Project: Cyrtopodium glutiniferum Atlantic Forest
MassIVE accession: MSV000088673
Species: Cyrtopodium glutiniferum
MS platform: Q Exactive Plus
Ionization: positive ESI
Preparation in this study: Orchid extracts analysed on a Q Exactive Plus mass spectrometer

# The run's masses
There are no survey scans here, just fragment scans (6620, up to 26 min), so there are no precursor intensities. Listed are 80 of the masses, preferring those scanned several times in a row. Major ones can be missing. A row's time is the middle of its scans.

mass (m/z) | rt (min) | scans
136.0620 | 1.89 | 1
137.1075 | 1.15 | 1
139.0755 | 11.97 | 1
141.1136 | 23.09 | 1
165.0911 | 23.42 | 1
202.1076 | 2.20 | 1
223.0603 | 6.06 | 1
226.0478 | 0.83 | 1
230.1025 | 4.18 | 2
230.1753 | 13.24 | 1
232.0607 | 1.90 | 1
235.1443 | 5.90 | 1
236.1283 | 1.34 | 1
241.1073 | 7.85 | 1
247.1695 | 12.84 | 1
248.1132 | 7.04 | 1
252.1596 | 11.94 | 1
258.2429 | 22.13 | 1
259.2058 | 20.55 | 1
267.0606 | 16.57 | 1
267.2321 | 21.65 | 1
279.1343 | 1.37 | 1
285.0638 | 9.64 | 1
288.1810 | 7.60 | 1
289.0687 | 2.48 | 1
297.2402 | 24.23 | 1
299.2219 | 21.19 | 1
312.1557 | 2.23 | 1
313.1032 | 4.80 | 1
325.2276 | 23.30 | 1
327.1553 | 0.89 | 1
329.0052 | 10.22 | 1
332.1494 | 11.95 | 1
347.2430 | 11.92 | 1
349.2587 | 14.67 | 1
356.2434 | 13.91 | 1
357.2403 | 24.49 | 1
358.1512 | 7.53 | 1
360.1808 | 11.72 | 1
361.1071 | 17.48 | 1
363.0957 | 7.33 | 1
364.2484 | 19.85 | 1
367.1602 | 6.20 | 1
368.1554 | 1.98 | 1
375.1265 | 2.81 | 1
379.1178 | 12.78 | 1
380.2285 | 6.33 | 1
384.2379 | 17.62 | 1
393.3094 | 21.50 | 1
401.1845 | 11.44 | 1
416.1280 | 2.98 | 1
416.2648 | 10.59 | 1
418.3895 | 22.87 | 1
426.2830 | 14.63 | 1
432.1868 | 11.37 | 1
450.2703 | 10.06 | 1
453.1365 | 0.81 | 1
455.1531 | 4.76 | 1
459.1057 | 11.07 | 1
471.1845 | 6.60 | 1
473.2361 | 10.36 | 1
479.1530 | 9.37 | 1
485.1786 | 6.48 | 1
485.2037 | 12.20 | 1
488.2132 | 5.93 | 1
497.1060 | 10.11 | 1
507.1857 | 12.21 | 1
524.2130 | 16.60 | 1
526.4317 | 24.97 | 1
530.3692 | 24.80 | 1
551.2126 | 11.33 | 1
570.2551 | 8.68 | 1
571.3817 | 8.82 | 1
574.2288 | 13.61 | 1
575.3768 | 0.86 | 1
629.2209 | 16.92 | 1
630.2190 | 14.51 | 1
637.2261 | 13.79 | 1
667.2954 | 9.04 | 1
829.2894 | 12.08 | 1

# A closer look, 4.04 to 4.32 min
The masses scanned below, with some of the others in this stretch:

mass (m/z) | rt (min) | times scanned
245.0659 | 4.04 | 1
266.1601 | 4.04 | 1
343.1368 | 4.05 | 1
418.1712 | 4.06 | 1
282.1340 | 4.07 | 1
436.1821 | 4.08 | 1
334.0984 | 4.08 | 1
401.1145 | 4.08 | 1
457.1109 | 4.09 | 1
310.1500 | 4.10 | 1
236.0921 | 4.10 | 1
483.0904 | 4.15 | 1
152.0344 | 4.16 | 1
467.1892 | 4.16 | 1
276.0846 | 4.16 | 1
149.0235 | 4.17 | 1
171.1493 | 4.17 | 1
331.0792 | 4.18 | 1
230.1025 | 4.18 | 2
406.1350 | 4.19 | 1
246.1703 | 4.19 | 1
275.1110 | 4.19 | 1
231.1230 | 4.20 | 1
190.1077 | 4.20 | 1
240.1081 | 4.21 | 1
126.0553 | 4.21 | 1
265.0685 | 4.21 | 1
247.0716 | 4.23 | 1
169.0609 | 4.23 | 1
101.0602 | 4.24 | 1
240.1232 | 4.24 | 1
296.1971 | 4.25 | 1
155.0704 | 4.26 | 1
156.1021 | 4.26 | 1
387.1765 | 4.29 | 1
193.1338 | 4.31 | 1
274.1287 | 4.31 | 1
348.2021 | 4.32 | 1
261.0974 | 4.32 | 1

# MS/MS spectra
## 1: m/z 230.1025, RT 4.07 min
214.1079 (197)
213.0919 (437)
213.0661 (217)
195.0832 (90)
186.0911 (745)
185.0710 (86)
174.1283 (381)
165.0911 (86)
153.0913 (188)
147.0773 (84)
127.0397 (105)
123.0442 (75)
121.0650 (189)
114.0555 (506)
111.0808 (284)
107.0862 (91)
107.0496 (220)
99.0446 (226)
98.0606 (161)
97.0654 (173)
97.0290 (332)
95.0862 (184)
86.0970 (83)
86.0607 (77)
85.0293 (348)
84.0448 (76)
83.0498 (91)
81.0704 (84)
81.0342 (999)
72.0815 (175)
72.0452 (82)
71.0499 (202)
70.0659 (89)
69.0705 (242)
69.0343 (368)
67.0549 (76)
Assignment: Likely formula C10H15NO5 ([M+H]+, ion C10H16NO5+).
Peak formulas, by exact mass:
  67.0549 = C5H7+
  69.0343 = C4H5O+
  69.0705 = C5H9+
  70.0659 = C4H8N+
  71.0499 = C4H7O+
  72.0452 = C3H6NO+
  72.0815 = C4H10N+
  81.0342 = C5H5O+
  81.0704 = C6H9+
  83.0498 = C5H7O+
  84.0448 = C4H6NO+
  85.0293 = C4H5O2+
  86.0607 = C4H8NO+
  86.0970 = C5H12N+
  95.0862 = C7H11+
  97.0290 = C5H5O2+
  97.0654 = C6H9O+
  98.0606 = C5H8NO+
  99.0446 = C5H7O2+
  107.0496 = C7H7O+
  107.0862 = C8H11+
  111.0808 = C7H11O+
  114.0555 = C5H8NO2+
  121.0650 = C8H9O+
  123.0442 = C7H7O2+
  127.0397 = C6H7O3+
  153.0913 = C9H13O2+ (loss of CH3NO3)

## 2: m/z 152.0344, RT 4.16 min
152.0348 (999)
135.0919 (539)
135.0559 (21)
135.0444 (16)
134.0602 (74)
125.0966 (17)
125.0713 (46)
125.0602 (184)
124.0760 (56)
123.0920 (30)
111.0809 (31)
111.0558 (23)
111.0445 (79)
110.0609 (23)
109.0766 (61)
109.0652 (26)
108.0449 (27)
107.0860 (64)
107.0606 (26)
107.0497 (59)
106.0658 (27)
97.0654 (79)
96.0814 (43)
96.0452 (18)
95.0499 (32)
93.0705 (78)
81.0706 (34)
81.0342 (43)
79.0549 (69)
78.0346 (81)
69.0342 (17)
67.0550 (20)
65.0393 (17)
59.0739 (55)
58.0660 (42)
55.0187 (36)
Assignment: Ion formula C7H6NO3+; adduct and structure open. This ion alone may not settle the call.

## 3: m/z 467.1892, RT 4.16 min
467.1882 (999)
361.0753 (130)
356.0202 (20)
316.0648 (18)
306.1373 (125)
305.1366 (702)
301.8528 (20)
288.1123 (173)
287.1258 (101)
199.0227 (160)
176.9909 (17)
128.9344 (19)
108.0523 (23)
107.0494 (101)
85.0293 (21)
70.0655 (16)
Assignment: Ion formula probably C21H32NaO10+.
Peak formulas, by exact mass:
  107.0494 = C7H7O+
  199.0227 = C6H8NaO6+
  287.1258 = C15H20NaO4+
  305.1366 = C15H22NaO5+
  467.1882 = C21H32NaO10+ precursor

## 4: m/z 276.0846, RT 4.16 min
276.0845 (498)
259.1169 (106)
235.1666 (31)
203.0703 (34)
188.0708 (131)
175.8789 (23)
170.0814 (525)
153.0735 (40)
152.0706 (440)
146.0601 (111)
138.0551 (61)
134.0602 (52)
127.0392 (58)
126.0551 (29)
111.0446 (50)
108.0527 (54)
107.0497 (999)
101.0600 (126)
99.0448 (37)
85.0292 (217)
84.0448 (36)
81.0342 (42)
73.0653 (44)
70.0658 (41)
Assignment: Ion formula C12H15NNaO5+; adduct and structure open. This ion alone may not settle the call.
Peak formulas, by exact mass:
  70.0658 = C4H8N+
  73.0653 = C4H9O+
  81.0342 = C5H5O+
  85.0292 = C4H5O2+
  101.0600 = C5H9O2+
  107.0497 = C7H7O+
  111.0446 = C6H7O2+
  127.0392 = C6H7O3+
  134.0602 = C8H8NO+
  138.0551 = C7H8NO2+
  146.0601 = C9H8NO+
  152.0706 = C8H10NO2+
  170.0814 = C8H12NO3+
  188.0708 = C11H10NO2+
  276.0845 = C12H15NNaO5+ precursor

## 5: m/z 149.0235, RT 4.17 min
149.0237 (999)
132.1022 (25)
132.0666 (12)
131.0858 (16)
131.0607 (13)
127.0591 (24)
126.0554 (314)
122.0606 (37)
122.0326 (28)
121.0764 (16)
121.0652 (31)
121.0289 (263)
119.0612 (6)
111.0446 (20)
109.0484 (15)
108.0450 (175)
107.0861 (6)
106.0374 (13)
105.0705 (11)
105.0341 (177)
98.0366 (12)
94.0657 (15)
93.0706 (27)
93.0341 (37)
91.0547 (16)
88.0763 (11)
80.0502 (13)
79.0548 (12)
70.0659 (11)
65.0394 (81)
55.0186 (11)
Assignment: Ion formula C8H5O3+; adduct and structure open.
Peak formulas, by exact mass:
  65.0394 = C5H5+ (loss of C3O3)
  93.0341 = C6H5O+ (loss of C2O2)
  105.0341 = C7H5O+ (loss of CO2)
  121.0289 = C7H5O2+ (loss of CO)
  149.0237 = C8H5O3+ precursor

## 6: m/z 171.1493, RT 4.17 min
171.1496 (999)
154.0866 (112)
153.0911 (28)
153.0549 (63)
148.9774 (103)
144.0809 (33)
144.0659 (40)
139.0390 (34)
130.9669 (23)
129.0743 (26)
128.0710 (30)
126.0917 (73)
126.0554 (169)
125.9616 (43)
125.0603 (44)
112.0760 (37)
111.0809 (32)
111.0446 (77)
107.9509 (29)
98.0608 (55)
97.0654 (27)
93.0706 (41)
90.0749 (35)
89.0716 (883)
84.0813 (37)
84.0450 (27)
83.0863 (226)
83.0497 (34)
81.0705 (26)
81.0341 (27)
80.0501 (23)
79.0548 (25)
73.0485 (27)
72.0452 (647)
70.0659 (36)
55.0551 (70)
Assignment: Likely formula C9H18N2O ([M+H]+, ion C9H19N2O+).
Structure candidates for C9H18N2O [M+H]+, most likely first:
  0.19 3-Cyclohexyl-1,1-dimethylurea, CN(C)C(=O)NC1CCCCC1
  0.81 none of these
Peak formulas, by exact mass:
  55.0551 = C4H7+
  70.0659 = C4H8N+
  72.0452 = C3H6NO+ (loss of C6H13N)
  83.0863 = C6H11+ (loss of C3H8N2O)
  84.0813 = C5H10N+ (loss of C4H9NO)
  89.0716 = C3H9N2O+ (loss of C6H10)
  93.0706 = C7H9+
  98.0608 = C5H8NO+ (loss of C4H11N)
  112.0760 = C6H10NO+ (loss of C3H9N)
  126.0917 = C7H12NO+ (loss of C2H7N)
  171.1496 = C9H19N2O+ precursor

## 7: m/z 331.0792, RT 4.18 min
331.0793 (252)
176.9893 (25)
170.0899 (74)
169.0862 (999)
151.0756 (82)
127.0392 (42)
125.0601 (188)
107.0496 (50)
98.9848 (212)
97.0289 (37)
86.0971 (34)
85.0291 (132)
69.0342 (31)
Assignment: Likely formula C12H20O8 ([M+K]+, ion C12H20KO8+). This ion alone may not settle the call.
Peak formulas, by exact mass:
  85.0291 = C4H5O2+
  98.9848 = C2H4KO2+
  107.0496 = C7H7O+
  125.0601 = C7H9O2+
  127.0392 = C6H7O3+
  151.0756 = C9H11O2+
  169.0862 = C9H13O3+
  331.0793 = C12H20KO8+ precursor

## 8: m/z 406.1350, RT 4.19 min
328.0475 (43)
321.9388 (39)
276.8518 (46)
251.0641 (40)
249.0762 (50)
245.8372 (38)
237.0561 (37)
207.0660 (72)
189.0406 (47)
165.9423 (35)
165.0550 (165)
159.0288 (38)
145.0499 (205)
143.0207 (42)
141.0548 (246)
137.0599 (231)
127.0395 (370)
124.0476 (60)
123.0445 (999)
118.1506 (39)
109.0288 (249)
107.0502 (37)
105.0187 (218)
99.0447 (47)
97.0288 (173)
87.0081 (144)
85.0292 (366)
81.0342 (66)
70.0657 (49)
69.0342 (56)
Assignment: Likely formula C16H20O11 ([M+NH4]+, ion C16H24NO11+). Class: Organooxygen compounds.
Peak formulas, by exact mass:
  69.0342 = C4H5O+
  81.0342 = C5H5O+
  85.0292 = C4H5O2+
  87.0081 = C3H3O3+
  97.0288 = C5H5O2+
  99.0447 = C5H7O2+
  105.0187 = C3H5O4+
  109.0288 = C6H5O2+
  123.0445 = C7H7O2+
  127.0395 = C6H7O3+
  137.0599 = C8H9O2+
  141.0548 = C7H9O3+
  145.0499 = C6H9O4+
  165.0550 = C9H9O3+
  189.0406 = C7H9O6+
  207.0660 = C11H11O4+
  249.0762 = C13H13O5+

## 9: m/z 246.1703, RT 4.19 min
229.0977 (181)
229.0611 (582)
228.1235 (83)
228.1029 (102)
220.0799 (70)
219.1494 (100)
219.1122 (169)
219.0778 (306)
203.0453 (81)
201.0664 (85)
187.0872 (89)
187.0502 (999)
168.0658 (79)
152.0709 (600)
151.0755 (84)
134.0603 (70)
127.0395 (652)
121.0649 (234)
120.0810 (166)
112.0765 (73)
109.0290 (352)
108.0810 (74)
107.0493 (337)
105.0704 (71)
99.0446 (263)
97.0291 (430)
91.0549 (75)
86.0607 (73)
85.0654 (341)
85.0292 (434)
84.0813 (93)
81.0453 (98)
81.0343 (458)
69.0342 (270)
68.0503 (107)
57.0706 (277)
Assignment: Ion formula probably C12H24NO4+.
Peak formulas, by exact mass:
  57.0706 = C4H9+
  68.0503 = C4H6N+
  69.0342 = C4H5O+
  81.0343 = C5H5O+
  84.0813 = C5H10N+
  85.0292 = C4H5O2+
  85.0654 = C5H9O+
  86.0607 = C4H8NO+
  91.0549 = C7H7+
  97.0291 = C5H5O2+
  99.0446 = C5H7O2+
  105.0704 = C8H9+
  107.0493 = C7H7O+
  108.0810 = C7H10N+
  109.0290 = C6H5O2+
  112.0765 = C6H10NO+
  120.0810 = C8H10N+
  121.0649 = C8H9O+
  127.0395 = C6H7O3+
  134.0603 = C8H8NO+
  151.0755 = C9H11O2+

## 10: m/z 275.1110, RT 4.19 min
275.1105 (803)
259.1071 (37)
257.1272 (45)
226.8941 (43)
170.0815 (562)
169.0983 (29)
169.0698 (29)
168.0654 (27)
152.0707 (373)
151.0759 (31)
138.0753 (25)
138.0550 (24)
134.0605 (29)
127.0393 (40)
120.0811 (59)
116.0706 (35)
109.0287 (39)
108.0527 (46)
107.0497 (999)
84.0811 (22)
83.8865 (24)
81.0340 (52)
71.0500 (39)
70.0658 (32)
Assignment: Ion formula probably C10H20NaO7+. This ion alone may not settle the call.
Peak formulas, by exact mass:
  81.0340 = C5H5O+
  107.0497 = C7H7O+
  127.0393 = C6H7O3+
  275.1105 = C10H20NaO7+ precursor

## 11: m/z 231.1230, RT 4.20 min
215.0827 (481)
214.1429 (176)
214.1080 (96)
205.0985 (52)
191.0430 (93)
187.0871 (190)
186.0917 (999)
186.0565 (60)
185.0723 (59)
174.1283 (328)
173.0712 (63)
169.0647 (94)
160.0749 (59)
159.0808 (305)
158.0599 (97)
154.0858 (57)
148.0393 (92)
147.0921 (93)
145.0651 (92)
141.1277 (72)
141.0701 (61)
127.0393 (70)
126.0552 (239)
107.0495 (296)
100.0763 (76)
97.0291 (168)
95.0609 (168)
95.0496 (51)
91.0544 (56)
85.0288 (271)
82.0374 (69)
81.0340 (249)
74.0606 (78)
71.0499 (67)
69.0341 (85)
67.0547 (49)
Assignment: Small ions: 173.0712 C10H9N2O+, 147.0921 C9H11N2+, 141.1277 C9H17O+, 127.0393 C6H7O3+, 100.0763 C5H10NO+, 97.0291 C5H5O2+, 95.0609 C5H7N2+, 95.0496 C6H7O+, 85.0288 C4H5O2+, 81.0340 C5H5O+, 74.0606 C3H8NO+, 71.0499 C4H7O+, 69.0341 C4H5O+.

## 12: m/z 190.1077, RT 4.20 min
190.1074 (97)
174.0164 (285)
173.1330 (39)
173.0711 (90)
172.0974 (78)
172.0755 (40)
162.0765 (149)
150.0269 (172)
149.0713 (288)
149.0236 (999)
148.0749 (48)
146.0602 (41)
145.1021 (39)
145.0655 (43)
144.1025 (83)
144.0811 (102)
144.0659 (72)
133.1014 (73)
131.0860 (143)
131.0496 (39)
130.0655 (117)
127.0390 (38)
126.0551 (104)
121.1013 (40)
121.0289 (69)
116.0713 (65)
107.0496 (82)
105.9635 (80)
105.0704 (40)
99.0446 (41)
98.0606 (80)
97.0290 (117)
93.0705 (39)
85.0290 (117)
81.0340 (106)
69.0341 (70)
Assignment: Ion formula probably C8H16NO4+. Some main peaks are unassigned, so the spectrum may be mixed.

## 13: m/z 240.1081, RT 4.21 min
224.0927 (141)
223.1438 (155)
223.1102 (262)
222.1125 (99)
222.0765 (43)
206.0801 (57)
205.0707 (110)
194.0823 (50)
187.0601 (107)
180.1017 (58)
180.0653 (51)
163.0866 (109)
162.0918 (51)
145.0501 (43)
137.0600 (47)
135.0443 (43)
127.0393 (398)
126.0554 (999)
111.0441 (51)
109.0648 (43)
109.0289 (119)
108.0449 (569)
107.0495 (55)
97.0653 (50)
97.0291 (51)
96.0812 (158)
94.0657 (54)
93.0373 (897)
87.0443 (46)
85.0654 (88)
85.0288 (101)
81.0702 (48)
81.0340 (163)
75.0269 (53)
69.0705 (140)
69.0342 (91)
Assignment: Precursor loses H2O + NH3 to 205.0707.

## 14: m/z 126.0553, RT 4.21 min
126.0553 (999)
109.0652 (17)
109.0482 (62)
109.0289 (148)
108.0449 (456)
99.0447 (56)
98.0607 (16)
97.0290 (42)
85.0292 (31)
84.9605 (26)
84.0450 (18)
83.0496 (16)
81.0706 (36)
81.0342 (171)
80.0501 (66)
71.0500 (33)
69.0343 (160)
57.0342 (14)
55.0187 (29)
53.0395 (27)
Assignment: Likely formula C6H7NO2 ([M+H]+, ion C6H8NO2+).
Structure candidates for C6H7NO2 [M+H]+, most likely first:
  0.12 4-iminocyclohexa-1,5-diene-1,3-diol, N=C1C=CC(O)=CC1O
  0.11 4-Aminocatechol, Nc1ccc(O)c(O)c1
  0.07 2-aminobenzene-1,3-diol, Nc1c(O)cccc1O
  0.05 3-aminobenzene-1,2-diol, Nc1cccc(O)c1O
  0.04 aminohydroquinone, Nc1cc(O)ccc1O
  0.61 none of these
Peak formulas, by exact mass:
  53.0395 = C4H5+ (loss of C2H3NO2)
  55.0187 = C3H3O+ (loss of C3H5NO)
  69.0343 = C4H5O+ (loss of C2H3NO)
  71.0500 = C4H7O+ (loss of C2HNO)
  80.0501 = C5H6N+ (loss of CH2O2)
  81.0342 = C5H5O+ (loss of CH3NO)
  84.0450 = C4H6NO+ (loss of C2H2O)
  85.0292 = C4H5O2+ (loss of C2H3N)
  97.0290 = C5H5O2+ (loss of CH3N)
  99.0447 = C5H7O2+ (loss of HCN)
  108.0449 = C6H6NO+ (loss of H2O)
  109.0289 = C6H5O2+ (loss of NH3)
  126.0553 = C6H8NO2+ precursor

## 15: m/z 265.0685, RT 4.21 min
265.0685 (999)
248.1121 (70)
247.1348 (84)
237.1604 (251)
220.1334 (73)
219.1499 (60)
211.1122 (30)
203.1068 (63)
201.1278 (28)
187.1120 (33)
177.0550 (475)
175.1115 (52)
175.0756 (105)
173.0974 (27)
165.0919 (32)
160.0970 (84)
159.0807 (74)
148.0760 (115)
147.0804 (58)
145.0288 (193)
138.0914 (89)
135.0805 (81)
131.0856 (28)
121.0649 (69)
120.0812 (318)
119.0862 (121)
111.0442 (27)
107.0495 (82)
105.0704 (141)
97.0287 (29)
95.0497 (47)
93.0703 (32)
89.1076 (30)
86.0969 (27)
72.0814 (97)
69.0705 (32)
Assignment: Small ions: 165.0919 C10H13O2+, 121.0649 C8H9O+, 111.0442 C6H7O2+, 107.0495 C7H7O+, 105.0704 C8H9+, 97.0287 C5H5O2+, 95.0497 C6H7O+, 93.0703 C7H9+, 89.1076 C4H13N2+, 86.0969 C5H12N+, 72.0814 C4H10N+, 69.0705 C5H9+.

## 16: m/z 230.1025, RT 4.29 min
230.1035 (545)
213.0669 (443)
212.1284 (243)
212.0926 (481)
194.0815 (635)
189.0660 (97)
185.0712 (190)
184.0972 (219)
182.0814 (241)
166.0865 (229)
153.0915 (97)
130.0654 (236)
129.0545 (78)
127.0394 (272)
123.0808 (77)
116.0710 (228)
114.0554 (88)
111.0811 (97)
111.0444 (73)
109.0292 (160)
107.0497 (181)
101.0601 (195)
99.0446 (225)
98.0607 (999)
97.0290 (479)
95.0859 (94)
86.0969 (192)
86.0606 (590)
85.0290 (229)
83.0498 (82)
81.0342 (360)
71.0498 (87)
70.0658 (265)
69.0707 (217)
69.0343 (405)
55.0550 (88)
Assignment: Ion formula C10H16NO5+; adduct and structure open.
Peak formulas, by exact mass:
  55.0550 = C4H7+
  69.0343 = C4H5O+
  69.0707 = C5H9+
  70.0658 = C4H8N+
  71.0498 = C4H7O+
  81.0342 = C5H5O+
  83.0498 = C5H7O+
  85.0290 = C4H5O2+
  86.0606 = C4H8NO+
  86.0969 = C5H12N+
  95.0859 = C7H11+
  97.0290 = C5H5O2+
  98.0607 = C5H8NO+
  99.0446 = C5H7O2+
  101.0601 = C5H9O2+
  107.0497 = C7H7O+
  109.0292 = C6H5O2+
  111.0444 = C6H7O2+
  111.0811 = C7H11O+
  114.0554 = C5H8NO2+
  116.0710 = C5H10NO2+
  123.0808 = C8H11O+
  127.0394 = C6H7O3+
  129.0545 = C6H9O3+
  130.0654 = C9H8N+
  153.0915 = C9H13O2+ (loss of CH3NO3)
  166.0865 = C9H12NO2+ (loss of CH2O2 + H2O)
  182.0814 = C9H12NO3+ (loss of CH4O2)
  184.0972 = C9H14NO3+ (loss of CH2O2)
  194.0815 = C10H12NO3+ (loss of 2 H2O)
  212.0926 = C10H14NO4+ (loss of H2O)
  230.1035 = C10H16NO5+ precursor

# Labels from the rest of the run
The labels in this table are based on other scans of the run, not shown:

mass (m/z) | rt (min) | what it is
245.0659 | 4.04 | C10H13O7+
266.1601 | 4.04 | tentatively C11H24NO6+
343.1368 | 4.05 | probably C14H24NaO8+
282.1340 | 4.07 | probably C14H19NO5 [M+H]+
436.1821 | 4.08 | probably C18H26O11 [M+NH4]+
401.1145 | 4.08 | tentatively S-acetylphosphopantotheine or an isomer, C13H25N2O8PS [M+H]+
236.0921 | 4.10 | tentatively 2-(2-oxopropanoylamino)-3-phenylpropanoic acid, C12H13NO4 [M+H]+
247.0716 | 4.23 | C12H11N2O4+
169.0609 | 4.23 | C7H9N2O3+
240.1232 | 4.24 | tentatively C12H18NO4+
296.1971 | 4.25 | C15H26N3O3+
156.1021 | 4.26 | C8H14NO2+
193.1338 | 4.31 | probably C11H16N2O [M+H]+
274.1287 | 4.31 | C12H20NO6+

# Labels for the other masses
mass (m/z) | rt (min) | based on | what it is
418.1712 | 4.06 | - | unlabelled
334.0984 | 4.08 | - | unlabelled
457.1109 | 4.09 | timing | probably [M+K]+ of the molecule that gives 436.1821 (C18H26O11)
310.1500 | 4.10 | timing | probably [M+NH4]+ of the molecule that gives 331.0792 (C12H20O8)
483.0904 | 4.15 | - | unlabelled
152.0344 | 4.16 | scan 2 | probably C7H6NO3+
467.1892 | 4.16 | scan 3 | tentatively C21H32NaO10+
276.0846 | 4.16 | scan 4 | probably C12H15NNaO5+
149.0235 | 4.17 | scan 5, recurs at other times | C8H5O3+ (perhaps background, or a peak's tail)
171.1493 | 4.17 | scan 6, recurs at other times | probably C9H18N2O [M+H]+ (perhaps background, or a peak's tail)
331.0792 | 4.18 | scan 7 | probably C12H20O8 [M+K]+
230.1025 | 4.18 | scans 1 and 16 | probably C10H15NO5 [M+H]+
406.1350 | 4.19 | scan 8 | probably C16H20O11 [M+NH4]+
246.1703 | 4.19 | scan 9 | tentatively C12H24NO4+
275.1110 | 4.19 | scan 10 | tentatively C10H20NaO7+
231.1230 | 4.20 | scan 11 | unlabelled
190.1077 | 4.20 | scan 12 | tentatively C8H16NO4+ (the spectrum may be mixed)
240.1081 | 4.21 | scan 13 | unlabelled
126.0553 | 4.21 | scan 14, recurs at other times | probably C6H7NO2 [M+H]+ (perhaps background, or a peak's tail)
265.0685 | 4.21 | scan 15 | unlabelled
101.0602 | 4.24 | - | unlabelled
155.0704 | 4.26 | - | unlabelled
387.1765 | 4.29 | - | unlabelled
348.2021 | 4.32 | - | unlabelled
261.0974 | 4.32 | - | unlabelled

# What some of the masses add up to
- At 4.08 min, 2 masses probably come from one molecule, C18H26O11: 436.1821 [M+NH4]+ and 457.1109 [M+K]+.
- At 4.18 min, 2 masses probably come from one molecule, C12H20O8: 331.0792 [M+K]+ and 310.1500 [M+NH4]+.